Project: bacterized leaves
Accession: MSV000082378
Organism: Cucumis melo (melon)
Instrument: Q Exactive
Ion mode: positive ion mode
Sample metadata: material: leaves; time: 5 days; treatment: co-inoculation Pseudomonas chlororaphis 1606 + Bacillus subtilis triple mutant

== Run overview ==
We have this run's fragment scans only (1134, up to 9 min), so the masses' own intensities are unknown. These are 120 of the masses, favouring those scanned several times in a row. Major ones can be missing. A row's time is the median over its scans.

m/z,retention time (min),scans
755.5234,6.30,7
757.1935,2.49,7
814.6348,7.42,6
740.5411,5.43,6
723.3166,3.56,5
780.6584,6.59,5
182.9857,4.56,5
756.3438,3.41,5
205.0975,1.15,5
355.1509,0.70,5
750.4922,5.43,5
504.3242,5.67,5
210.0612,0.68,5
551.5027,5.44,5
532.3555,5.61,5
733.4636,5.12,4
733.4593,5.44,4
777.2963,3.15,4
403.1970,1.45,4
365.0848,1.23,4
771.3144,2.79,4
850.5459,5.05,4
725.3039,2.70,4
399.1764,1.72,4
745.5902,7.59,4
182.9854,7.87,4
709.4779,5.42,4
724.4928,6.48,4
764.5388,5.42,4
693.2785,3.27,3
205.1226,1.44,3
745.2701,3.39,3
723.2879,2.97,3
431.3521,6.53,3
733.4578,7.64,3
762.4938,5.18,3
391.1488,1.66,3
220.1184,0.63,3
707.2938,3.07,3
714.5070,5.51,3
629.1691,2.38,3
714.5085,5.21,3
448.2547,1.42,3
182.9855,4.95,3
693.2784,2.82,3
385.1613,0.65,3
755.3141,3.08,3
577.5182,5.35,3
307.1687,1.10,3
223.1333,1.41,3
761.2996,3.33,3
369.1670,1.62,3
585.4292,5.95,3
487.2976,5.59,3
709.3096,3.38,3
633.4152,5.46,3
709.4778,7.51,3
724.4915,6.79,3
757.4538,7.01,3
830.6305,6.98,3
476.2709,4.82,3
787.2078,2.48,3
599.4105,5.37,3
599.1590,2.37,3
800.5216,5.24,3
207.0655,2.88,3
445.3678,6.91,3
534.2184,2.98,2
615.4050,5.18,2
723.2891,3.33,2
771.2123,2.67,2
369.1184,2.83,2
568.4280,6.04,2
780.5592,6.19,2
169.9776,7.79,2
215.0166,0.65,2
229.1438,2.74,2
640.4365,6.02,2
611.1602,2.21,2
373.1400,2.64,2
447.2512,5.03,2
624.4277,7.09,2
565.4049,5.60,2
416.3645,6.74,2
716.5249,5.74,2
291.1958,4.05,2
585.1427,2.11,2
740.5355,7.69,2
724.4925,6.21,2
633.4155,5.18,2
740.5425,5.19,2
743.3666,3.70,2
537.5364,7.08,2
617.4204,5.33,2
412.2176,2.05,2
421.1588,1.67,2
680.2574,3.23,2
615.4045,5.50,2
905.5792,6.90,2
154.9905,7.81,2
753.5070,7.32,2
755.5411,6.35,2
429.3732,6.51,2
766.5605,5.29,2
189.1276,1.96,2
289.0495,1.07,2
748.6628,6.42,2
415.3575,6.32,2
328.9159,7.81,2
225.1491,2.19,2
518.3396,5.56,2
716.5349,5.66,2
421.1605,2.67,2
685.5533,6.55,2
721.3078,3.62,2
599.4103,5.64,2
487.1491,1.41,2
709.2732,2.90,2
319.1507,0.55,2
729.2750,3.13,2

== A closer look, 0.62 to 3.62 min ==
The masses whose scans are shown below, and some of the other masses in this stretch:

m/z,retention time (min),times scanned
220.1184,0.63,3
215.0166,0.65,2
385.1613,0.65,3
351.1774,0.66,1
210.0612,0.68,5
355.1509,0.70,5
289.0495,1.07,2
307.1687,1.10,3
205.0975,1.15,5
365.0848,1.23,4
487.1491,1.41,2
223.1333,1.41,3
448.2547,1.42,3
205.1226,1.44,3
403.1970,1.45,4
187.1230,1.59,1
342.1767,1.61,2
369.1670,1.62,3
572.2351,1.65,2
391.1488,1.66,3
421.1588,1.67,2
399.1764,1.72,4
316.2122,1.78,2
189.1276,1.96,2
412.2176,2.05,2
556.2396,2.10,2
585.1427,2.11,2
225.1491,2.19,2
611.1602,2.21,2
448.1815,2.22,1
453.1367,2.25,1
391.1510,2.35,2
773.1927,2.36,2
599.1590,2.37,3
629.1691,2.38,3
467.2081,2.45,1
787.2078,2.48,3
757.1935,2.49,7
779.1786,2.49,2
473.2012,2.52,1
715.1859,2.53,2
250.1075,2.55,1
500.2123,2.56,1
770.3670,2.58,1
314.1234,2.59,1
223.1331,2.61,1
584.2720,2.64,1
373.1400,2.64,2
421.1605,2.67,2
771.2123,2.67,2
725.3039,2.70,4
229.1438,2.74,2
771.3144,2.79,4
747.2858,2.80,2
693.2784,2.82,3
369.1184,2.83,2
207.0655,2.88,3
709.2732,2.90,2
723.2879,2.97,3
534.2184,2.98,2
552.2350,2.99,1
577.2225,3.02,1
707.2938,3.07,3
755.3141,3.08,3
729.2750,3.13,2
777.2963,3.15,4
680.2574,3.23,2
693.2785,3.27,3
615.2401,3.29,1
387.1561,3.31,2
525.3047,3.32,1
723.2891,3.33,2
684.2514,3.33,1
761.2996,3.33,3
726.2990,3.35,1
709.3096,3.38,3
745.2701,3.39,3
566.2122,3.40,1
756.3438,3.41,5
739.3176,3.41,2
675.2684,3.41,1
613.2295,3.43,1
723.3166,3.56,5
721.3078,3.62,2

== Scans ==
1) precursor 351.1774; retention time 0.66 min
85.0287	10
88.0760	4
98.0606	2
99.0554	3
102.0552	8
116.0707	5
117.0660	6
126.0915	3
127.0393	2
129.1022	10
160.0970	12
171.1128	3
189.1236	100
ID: Candidate ion formulas, none certain: C14H27N2O8+ 0.17; C15H31N2O3S2+ 0.14. Precursor loses C6H10O5 to 189.1236. Low-mass fragments fit 160.0970 C7H14NO3+, 129.1022 C6H13N2O+, 117.0660 C4H9N2O2+, 102.0552 C4H8NO2+, 85.0287 C4H5O2+.

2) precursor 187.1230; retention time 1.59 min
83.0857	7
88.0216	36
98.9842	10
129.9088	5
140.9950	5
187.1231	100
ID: Best ion formula, uncertain: C12H15N2+.

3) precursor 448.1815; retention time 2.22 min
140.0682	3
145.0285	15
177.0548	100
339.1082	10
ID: Tentatively Regaloside F, COc1cc(C=CC(=O)OCC(O)COC2OC(CO)C(O)C(O)C2O)ccc1O or a related isomer (C19H26O11, [M+NH4]+). Confidence 0.52. Likely class: Glycerolipids.
Candidates for C19H26O11 [M+NH4]+, with the chance of each:
  Regaloside F, COc1cc(C=CC(=O)OCC(O)COC2OC(CO)C(O)C(O)C2O)ccc1O 0.07
  COc1cc(C=CC(=O)OCC2OC(OCC(O)CO)C(O)C(O)C2O)ccc1O (in silico) 0.03
  none of these 0.90
Peaks:
  145.0285 C9H5O2+
  177.0548 C10H9O3+
  339.1082 C16H19O8+

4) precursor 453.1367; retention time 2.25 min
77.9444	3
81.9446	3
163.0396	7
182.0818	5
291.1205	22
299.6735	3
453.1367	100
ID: Elutes with scan 3, and the two masses fit one molecule, C19H26O11, as [M+NH4]+ there and [M+Na]+ here. Tentatively Regaloside F, COc1cc(C=CC(=O)OCC(O)COC2OC(CO)C(O)C(O)C2O)ccc1O or a related isomer (C19H26O11, [M+Na]+). Confidence 0.51. Likely class: Glycerolipids. Another ion of the same compound would help confirm this.
Peaks:
  163.0396 C9H7O3+
  291.1205 C14H20NaO5+
  453.1367 C19H26NaO11+ precursor

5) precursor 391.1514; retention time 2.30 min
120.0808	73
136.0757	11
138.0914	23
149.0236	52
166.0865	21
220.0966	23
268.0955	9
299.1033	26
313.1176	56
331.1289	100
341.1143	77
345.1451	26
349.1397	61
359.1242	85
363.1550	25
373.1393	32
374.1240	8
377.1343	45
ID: Likely formula C19H22N2O7 ([M+H]+, ion C19H23N2O7+). Confidence 0.76.
Peaks:
  120.0808 C8H10N+
  136.0757 C8H10NO+
  138.0914 C8H12NO+
  149.0236 C8H5O3+
  166.0865 C9H12NO2+
  220.0966 C12H14NO3+
  299.1033 C16H15N2O4+
  313.1176 C17H17N2O4+
  331.1289 C17H19N2O5+
  341.1143 C18H17N2O5+
  345.1451 C18H21N2O5+
  349.1397 C17H21N2O6+
  359.1242 C18H19N2O6+
  363.1550 C18H23N2O6+
  373.1393 C19H21N2O6+
  374.1240 C19H20NO7+
  377.1343 C18H21N2O7+

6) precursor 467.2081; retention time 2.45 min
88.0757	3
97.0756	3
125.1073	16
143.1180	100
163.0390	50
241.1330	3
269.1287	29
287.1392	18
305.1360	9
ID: Candidate ion formulas, none certain: C20H31N6O5S+ 0.11. Low-mass fragments fit 143.1180 C7H15N2O+, 125.1073 C7H13N2+.

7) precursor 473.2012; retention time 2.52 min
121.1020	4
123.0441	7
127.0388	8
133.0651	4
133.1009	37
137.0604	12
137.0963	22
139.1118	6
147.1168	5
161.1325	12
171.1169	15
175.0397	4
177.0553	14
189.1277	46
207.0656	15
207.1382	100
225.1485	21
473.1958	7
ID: Likely formula C22H32O11 ([M+H]+, ion C22H33O11+). Confidence 0.91.
Peaks:
  121.1020 C9H13+
  123.0441 C7H7O2+
  127.0388 C6H7O3+
  133.1009 C10H13+
  137.0604 C8H9O2+
  137.0963 C9H13O+
  139.1118 C9H15O+
  147.1168 C11H15+
  161.1325 C12H17+
  171.1169 C13H15+
  177.0553 C10H9O3+
  189.1277 C13H17O+
  207.0656 C11H11O4+
  207.1382 C13H19O2+
  225.1485 C13H21O3+

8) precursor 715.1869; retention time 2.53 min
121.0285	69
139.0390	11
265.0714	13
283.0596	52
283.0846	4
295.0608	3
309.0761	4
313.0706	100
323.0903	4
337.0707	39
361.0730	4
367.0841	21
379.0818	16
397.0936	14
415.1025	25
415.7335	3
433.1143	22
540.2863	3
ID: Likely formula C34H34O17 ([M+H]+, ion C34H35O17+). Confidence 0.99. Likely class: Flavonoids.
Candidates for C34H34O17 [M+H]+, with the chance of each:
  O=C(OCC1OC(OC2C(c3c(O)cc4oc(-c5ccc(O)cc5)cc(=O)c4c3O)OC(CO)C(O)C2O)C(O)C(O)C1O)c1ccc(O)cc1 (in silico) 0.15
  O=C(OCC1OC(Oc2cc3oc(-c4ccc(O)cc4)cc(=O)c3c(O)c2C2OC(CO)C(O)C(O)C2O)C(O)C(O)C1O)c1ccc(O)cc1 (in silico) 0.06
  none of these 0.79
Peaks:
  121.0285 C7H5O2+
  139.0390 C7H7O3+
  265.0714 C13H13O6+
  283.0596 C16H11O5+
  309.0761 C18H13O5+
  313.0706 C17H13O6+
  337.0707 C19H13O6+
  379.0818 C21H15O7+
  397.0936 C21H17O8+
  415.1025 C21H19O9+
  433.1143 C21H21O10+

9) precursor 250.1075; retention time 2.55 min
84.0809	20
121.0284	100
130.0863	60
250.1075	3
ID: Likely formula C13H15NO4 ([M+H]+, ion C13H16NO4+). Confidence 0.98.
Candidates for C13H15NO4 [M+H]+, with the chance of each:
  1-(4-hydroxybenzoyl)piperidine-2-carboxylic acid, O=C(O)C1CCCCN1C(=O)c1ccc(O)cc1 0.12
  1-(4-hydroxybenzoyl)-2-methylpyrrolidine-2-carboxylic acid, CC1(C(=O)O)CCCN1C(=O)c1ccc(O)cc1 0.05
  none of these 0.83
Peaks:
  84.0809 C5H10N+
  121.0284 C7H5O2+
  130.0863 C6H12NO2+
  250.1075 C13H16NO4+ precursor

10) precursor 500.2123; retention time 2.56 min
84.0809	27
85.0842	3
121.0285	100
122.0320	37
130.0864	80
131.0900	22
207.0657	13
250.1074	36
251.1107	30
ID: Best ion formula, uncertain: C26H31N2O8+. The selected precursor is its M+1 isotope peak. Confidence 0.65.

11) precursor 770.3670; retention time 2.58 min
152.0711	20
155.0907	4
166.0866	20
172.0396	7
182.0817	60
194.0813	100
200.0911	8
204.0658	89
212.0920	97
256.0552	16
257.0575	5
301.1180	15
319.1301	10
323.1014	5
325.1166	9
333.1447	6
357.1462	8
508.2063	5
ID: Low-mass fragments fit 166.0866 C9H12NO2+, 152.0711 C8H10NO2+.

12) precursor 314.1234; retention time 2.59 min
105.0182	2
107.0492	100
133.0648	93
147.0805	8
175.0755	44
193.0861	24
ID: Composition C14H20NO7+; not identified further. Confidence 0.94.
Peaks:
  107.0492 C7H7O+
  133.0648 C9H9O+
  147.0805 C10H11O+
  175.0755 C11H11O2+
  193.0861 C11H13O3+

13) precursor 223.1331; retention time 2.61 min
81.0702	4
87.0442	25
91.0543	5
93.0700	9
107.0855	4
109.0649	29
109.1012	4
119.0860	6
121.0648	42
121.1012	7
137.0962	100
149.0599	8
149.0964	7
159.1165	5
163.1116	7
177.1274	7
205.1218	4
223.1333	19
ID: Composition C13H19O3+; not identified further. Confidence 1.00.
Peaks:
  81.0702 C6H9+
  87.0442 C4H7O2+
  91.0543 C7H7+
  93.0700 C7H9+
  107.0855 C8H11+
  109.0649 C7H9O+
  109.1012 C8H13+
  119.0860 C9H11+
  121.0648 C8H9O+
  121.1012 C9H13+
  137.0962 C9H13O+
  149.0599 C9H9O2+
  149.0964 C10H13O+
  159.1165 C12H15+
  163.1116 C11H15O+
  177.1274 C12H17O+
  205.1218 C13H17O2+
  223.1333 C13H19O3+ precursor

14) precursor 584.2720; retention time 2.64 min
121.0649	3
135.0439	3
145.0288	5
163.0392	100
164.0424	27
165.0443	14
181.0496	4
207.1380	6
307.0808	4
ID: No annotation.

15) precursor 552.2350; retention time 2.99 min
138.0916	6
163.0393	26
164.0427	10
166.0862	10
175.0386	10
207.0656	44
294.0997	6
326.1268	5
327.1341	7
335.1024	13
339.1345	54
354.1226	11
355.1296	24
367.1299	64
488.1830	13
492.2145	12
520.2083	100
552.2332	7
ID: Likely formula C29H33N3O8 ([M+H]+, ion C29H34N3O8+). Confidence 0.87. Likely class: Tetrapyrroles and derivatives.
Peaks:
  138.0916 C8H12NO+
  163.0393 C9H7O3+
  166.0862 C9H12NO2+
  175.0386 C10H7O3+
  207.0656 C11H11O4+
  327.1341 C18H19N2O4+
  335.1024 C19H15N2O4+
  339.1345 C19H19N2O4+
  354.1226 C19H18N2O5+•
  355.1296 C19H19N2O5+
  367.1299 C20H19N2O5+
  488.1830 C27H26N3O6+
  492.2145 C27H30N3O6+
  520.2083 C28H30N3O7+
  552.2332 C29H34N3O8+ precursor

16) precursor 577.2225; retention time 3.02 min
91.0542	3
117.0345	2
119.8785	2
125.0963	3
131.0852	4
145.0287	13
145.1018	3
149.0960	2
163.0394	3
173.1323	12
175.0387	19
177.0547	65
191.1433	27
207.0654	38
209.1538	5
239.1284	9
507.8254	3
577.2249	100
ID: Candidate ion formulas, none certain: C36H33O7+ 0.75. The first would be C36H32O7 as [M+H]+. Assuming C36H33O7+: fragments: 239.1284 C13H19O4+, 209.1538 C13H21O2+, 207.0654 C11H11O4+, 191.1433 C13H19O+, 177.0547 C10H9O3+, 175.0387 C10H7O3+, 173.1323 C13H17+, 163.0394 C9H7O3+, 145.1018 C11H13+, 145.0287 C9H5O2+, 131.0852 C10H11+, 125.0963 C8H13O+, 91.0542 C7H7+.

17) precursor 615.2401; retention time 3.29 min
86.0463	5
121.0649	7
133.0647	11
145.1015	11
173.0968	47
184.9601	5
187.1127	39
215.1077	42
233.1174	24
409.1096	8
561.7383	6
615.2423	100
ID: Low-mass fragments fit 145.1015 C11H13+, 121.0649 C8H9O+.

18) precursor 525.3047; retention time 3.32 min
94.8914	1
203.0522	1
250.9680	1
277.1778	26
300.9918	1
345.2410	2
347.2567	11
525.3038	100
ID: Likely formula C26H46O9 ([M+Na]+, ion C26H46NaO9+). Confidence 0.80. Likely class: Prenol lipids.
Candidates for C26H46O9 [M+Na]+, with the chance of each:
  C=CC(C)(CC(O)C=C(C)CCC=C(C)CCC(O)C(C)(C)O)OC1OC(CO)C(O)C(O)C1O (in silico) 0.12
  none of these 0.88
Peaks:
  203.0522 C6H12NaO6+
  277.1778 C15H26NaO3+
  345.2410 C20H34NaO3+
  347.2567 C20H36NaO3+
  525.3038 C26H46NaO9+ precursor

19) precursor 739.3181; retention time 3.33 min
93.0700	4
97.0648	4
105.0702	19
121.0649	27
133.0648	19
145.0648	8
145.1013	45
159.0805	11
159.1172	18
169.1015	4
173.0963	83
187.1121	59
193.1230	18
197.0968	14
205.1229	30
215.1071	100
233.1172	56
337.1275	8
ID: Best ion formula, uncertain: C36H51O16+. Another ion of the same compound would help confirm this. Confidence 0.88.
Peaks:
  93.0700 C7H9+
  97.0648 C6H9O+
  105.0702 C8H9+
  121.0649 C8H9O+
  133.0648 C9H9O+
  145.0648 C10H9O+
  145.1013 C11H13+
  159.0805 C11H11O+
  159.1172 C12H15+
  169.1015 C13H13+
  173.0963 C12H13O+
  187.1121 C13H15O+
  193.1230 C12H17O2+
  197.0968 C14H13O+
  205.1229 C13H17O2+
  215.1071 C14H15O2+
  233.1172 C14H17O3+
  337.1275 C17H21O7+

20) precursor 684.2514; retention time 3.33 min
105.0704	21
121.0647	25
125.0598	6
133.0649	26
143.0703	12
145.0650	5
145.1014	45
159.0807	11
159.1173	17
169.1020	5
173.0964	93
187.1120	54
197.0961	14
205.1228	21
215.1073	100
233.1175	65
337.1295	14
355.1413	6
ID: Best ion formula, uncertain: C31H42NO16+. Confidence 0.66.
Peaks:
  105.0704 C8H9+
  121.0647 C8H9O+
  125.0598 C7H9O2+
  133.0649 C9H9O+
  143.0703 C7H11O3+
  145.0650 C10H9O+
  145.1014 C11H13+
  159.0807 C11H11O+
  159.1173 C12H15+
  169.1020 C13H13+
  173.0964 C12H13O+
  187.1120 C13H15O+
  197.0961 C14H13O+
  205.1228 C13H17O2+
  215.1073 C14H15O2+
  233.1175 C14H17O3+
  337.1295 C17H21O7+

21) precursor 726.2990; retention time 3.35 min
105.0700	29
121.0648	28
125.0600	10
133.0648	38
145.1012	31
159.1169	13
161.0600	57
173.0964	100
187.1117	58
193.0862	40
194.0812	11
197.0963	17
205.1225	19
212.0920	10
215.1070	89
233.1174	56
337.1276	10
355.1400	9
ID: Candidate ion formulas, none certain: C34H48NO16+ 0.50. The first would be C34H44O16 as [M+NH4]+. Assuming C34H48NO16+: assigned product ions: 355.1400 C17H23O8+, 337.1276 C17H21O7+, 233.1174 C14H17O3+, 215.1070 C14H15O2+, 212.0920 C10H14NO4+, 205.1225 C13H17O2+, 197.0963 C14H13O+, 194.0812 C10H12NO3+, 193.0862 C11H13O3+, 187.1117 C13H15O+, 173.0964 C12H13O+, 161.0600 C10H9O2+, 159.1169 C12H15+, 145.1012 C11H13+, 133.0648 C9H9O+, 125.0600 C7H9O2+, 121.0648 C8H9O+, 105.0700 C8H9+.

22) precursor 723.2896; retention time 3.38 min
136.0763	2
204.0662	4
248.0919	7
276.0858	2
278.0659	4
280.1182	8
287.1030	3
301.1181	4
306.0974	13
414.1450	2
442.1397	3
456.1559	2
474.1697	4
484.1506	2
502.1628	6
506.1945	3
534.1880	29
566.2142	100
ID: Candidate ion formulas, none certain: C39H44N2NaO10+ 0.14.

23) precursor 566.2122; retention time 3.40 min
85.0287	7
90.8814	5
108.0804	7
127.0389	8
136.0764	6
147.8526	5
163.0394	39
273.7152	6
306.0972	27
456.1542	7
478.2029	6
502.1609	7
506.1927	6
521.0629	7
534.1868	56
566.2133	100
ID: Precursor loses CH4O to 534.1868. Low-mass fragments fit 127.0389 C6H7O3+, 108.0804 C7H10N+, 85.0287 C4H5O2+.

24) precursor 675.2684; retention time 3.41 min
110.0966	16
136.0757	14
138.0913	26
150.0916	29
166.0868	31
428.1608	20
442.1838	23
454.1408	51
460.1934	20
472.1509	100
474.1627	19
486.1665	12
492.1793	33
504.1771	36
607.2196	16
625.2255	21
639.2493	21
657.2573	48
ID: Likely formula C35H38N4O10 ([M+H]+, ion C35H39N4O10+). Confidence 0.90. Likely class: Tetrapyrroles and derivatives.
Peaks:
  110.0966 C7H12N+
  136.0757 C8H10NO+
  138.0913 C8H12NO+
  150.0916 C9H12NO+
  166.0868 C9H12NO2+
  428.1608 C25H22N3O4+
  454.1408 C26H20N3O5+
  460.1934 C19H30N3O10+
  472.1509 C26H22N3O6+
  474.1627 C23H26N2O9+•
  486.1665 C27H24N3O6+
  504.1771 C27H26N3O7+
  607.2196 C34H31N4O7+
  657.2573 C35H37N4O9+

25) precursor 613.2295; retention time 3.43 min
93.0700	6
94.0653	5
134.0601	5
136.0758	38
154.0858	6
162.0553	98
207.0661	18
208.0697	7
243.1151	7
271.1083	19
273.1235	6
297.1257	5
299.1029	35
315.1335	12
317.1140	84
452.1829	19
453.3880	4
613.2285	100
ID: Low-mass fragments fit 136.0758 C8H10NO+, 94.0653 C6H8N+, 93.0700 C7H9+. Often a marker: 136.0758 (tyrosine immonium); isomers are possible.

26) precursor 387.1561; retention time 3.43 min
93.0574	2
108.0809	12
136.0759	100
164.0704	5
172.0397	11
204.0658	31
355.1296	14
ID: Likely formula C20H22N2O6 ([M+H]+, ion C20H23N2O6+). Another ion of the same compound would help confirm this. Confidence 0.83.
Peaks:
  108.0809 C7H10N+
  136.0759 C8H10NO+
  164.0704 C9H10NO2+
  172.0397 C10H6NO2+
  204.0658 C11H10NO3+
  355.1296 C19H19N2O5+

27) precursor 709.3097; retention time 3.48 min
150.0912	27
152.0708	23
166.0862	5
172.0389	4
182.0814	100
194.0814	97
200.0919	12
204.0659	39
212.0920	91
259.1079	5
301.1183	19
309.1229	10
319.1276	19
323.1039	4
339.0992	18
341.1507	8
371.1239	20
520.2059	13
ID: Low-mass fragments fit 152.0708 C8H10NO2+, 150.0912 C9H12NO+.

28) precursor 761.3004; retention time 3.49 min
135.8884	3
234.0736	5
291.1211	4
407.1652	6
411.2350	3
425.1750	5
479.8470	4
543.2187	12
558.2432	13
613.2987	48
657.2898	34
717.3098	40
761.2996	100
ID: Likely formula C36H50O16 ([M+Na]+, ion C36H50NaO16+). Confidence 0.88.
Peaks:
  291.1211 C14H20NaO5+
  407.1652 C28H23O3+
  411.2350 C20H36NaO7+
  543.2187 C27H36NaO10+
  558.2432 C28H39NaO10+•
  613.2987 C32H46NaO10+
  717.3098 C35H50NaO14+
  761.2996 C36H50NaO16+ precursor

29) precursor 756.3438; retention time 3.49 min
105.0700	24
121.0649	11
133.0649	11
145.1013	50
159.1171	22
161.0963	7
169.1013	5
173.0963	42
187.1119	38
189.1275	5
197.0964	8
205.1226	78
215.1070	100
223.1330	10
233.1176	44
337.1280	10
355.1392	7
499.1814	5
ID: Elutes with scan 28, and the two masses fit one molecule, C36H50O16, as [M+Na]+ there and [M+NH4]+ here. That would make the ion C36H54NO16+.
Peaks:
  105.0700 C8H9+
  121.0649 C8H9O+
  133.0649 C9H9O+
  145.1013 C11H13+
  159.1171 C12H15+
  161.0963 C11H13O+
  169.1013 C13H13+
  173.0963 C12H13O+
  187.1119 C13H15O+
  189.1275 C13H17O+
  197.0964 C14H13O+
  205.1226 C13H17O2+
  215.1070 C14H15O2+
  223.1330 C13H19O3+
  233.1176 C14H17O3+
  337.1280 C17H21O7+
  355.1392 C17H23O8+
  499.1814 C23H31O12+

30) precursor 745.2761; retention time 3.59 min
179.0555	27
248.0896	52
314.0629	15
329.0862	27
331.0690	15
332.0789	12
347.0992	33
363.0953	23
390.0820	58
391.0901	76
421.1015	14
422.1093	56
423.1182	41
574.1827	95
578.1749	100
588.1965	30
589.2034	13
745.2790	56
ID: Candidate ion formulas, none certain: C43H41N2O10+ 0.20.

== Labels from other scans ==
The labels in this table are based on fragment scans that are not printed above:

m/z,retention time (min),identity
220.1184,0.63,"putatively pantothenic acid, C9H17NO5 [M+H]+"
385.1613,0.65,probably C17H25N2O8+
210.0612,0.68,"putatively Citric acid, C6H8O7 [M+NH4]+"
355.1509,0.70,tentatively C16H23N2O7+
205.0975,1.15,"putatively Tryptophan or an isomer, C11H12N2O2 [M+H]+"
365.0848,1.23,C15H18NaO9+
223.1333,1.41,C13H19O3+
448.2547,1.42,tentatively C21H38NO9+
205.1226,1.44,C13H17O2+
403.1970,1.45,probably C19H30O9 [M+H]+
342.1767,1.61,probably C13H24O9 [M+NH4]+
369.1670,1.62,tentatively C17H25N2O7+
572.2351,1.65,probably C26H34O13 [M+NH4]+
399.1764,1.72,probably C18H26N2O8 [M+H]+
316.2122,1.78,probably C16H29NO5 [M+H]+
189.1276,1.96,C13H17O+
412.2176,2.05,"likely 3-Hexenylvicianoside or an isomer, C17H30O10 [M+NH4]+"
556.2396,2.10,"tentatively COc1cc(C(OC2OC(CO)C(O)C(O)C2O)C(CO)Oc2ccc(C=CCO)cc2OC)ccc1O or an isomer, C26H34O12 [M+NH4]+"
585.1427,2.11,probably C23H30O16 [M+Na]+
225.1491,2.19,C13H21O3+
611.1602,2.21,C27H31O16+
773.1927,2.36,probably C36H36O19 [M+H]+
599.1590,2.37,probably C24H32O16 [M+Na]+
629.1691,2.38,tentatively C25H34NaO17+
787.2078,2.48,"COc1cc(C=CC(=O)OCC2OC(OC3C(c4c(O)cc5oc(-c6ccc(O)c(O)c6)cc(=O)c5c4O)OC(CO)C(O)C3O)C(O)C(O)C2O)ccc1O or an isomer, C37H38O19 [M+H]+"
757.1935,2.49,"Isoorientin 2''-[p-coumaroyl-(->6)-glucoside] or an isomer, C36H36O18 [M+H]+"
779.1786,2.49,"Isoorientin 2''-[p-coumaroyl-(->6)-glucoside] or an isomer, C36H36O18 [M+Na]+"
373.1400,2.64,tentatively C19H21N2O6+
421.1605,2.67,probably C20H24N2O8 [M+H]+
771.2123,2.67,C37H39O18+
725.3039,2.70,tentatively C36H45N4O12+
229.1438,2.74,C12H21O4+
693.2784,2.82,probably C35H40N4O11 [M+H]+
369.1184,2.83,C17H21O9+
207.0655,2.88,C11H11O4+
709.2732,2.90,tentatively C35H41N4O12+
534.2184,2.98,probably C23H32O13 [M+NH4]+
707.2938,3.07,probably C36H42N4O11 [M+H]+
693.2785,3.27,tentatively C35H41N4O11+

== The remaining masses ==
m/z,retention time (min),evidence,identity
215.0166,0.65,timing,probably [M+Na]+ of the molecule that gives 210.0612 (putatively Citric acid)
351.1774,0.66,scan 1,unassigned
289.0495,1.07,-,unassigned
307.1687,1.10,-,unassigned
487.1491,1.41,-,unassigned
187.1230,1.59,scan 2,tentatively C12H15N2+
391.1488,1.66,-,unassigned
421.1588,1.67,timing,probably [M+Na]+ of the molecule that gives 399.1764 (C18H26N2O8)
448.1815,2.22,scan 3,"tentatively Regaloside F or an isomer, C19H26O11 [M+NH4]+"
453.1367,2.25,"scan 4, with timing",probably [M+Na]+ of the molecule that gives 448.1815 (tentatively Regaloside F or an isomer)
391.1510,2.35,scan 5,probably C19H22N2O7 [M+H]+
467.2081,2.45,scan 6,unassigned
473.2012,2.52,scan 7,probably C22H32O11 [M+H]+
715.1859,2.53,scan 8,probably C34H34O17 [M+H]+
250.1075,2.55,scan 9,probably C13H15NO4 [M+H]+
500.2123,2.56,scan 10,perhaps an isotope peak of C26H31N2O8+
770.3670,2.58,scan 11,unassigned
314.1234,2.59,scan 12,C14H20NO7+
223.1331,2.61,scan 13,C13H19O3+
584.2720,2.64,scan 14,unassigned
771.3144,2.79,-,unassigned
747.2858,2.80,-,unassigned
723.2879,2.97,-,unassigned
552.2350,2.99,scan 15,probably C29H33N3O8 [M+H]+
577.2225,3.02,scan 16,unassigned
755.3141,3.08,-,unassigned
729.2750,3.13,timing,probably [M+Na]+ of the molecule that gives 707.2938 (C36H42N4O11)
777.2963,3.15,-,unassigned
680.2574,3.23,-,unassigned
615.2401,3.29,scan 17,unassigned
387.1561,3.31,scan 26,probably C20H22N2O6 [M+H]+
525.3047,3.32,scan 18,probably C26H46O9 [M+Na]+
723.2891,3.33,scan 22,unassigned
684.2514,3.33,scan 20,tentatively C31H42NO16+
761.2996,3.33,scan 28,probably C36H50O16 [M+Na]+
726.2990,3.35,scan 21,unassigned
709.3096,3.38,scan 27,unassigned
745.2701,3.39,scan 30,unassigned
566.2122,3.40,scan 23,unassigned
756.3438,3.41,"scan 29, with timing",probably [M+NH4]+ of the molecule that gives 761.2996 (C36H50O16)
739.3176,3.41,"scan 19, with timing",probably [M+H]+ of the molecule that gives 761.2996 (C36H50O16)
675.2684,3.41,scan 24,probably C35H38N4O10 [M+H]+
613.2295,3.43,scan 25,unassigned
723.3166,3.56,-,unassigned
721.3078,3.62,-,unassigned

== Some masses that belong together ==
- At 0.68 min, 2 masses probably come from one molecule, putatively Citric acid (C6H8O7): 210.0612 [M+NH4]+ and 215.0166 [M+Na]+.
- At 1.72 min, 2 masses probably come from one molecule, C18H26N2O8: 399.1764 [M+H]+ and 421.1588 [M+Na]+.
- At 2.22 min, 2 masses probably come from one molecule, tentatively Regaloside F or an isomer (C19H26O11): 448.1815 [M+NH4]+ and 453.1367 [M+Na]+.
- At 3.07 min, 2 masses probably come from one molecule, C36H42N4O11: 707.2938 [M+H]+ and 729.2750 [M+Na]+.
- At 3.33 min, 3 masses probably come from one molecule, C36H50O16: 761.2996 [M+Na]+, 739.3176 [M+H]+ and 756.3438 [M+NH4]+.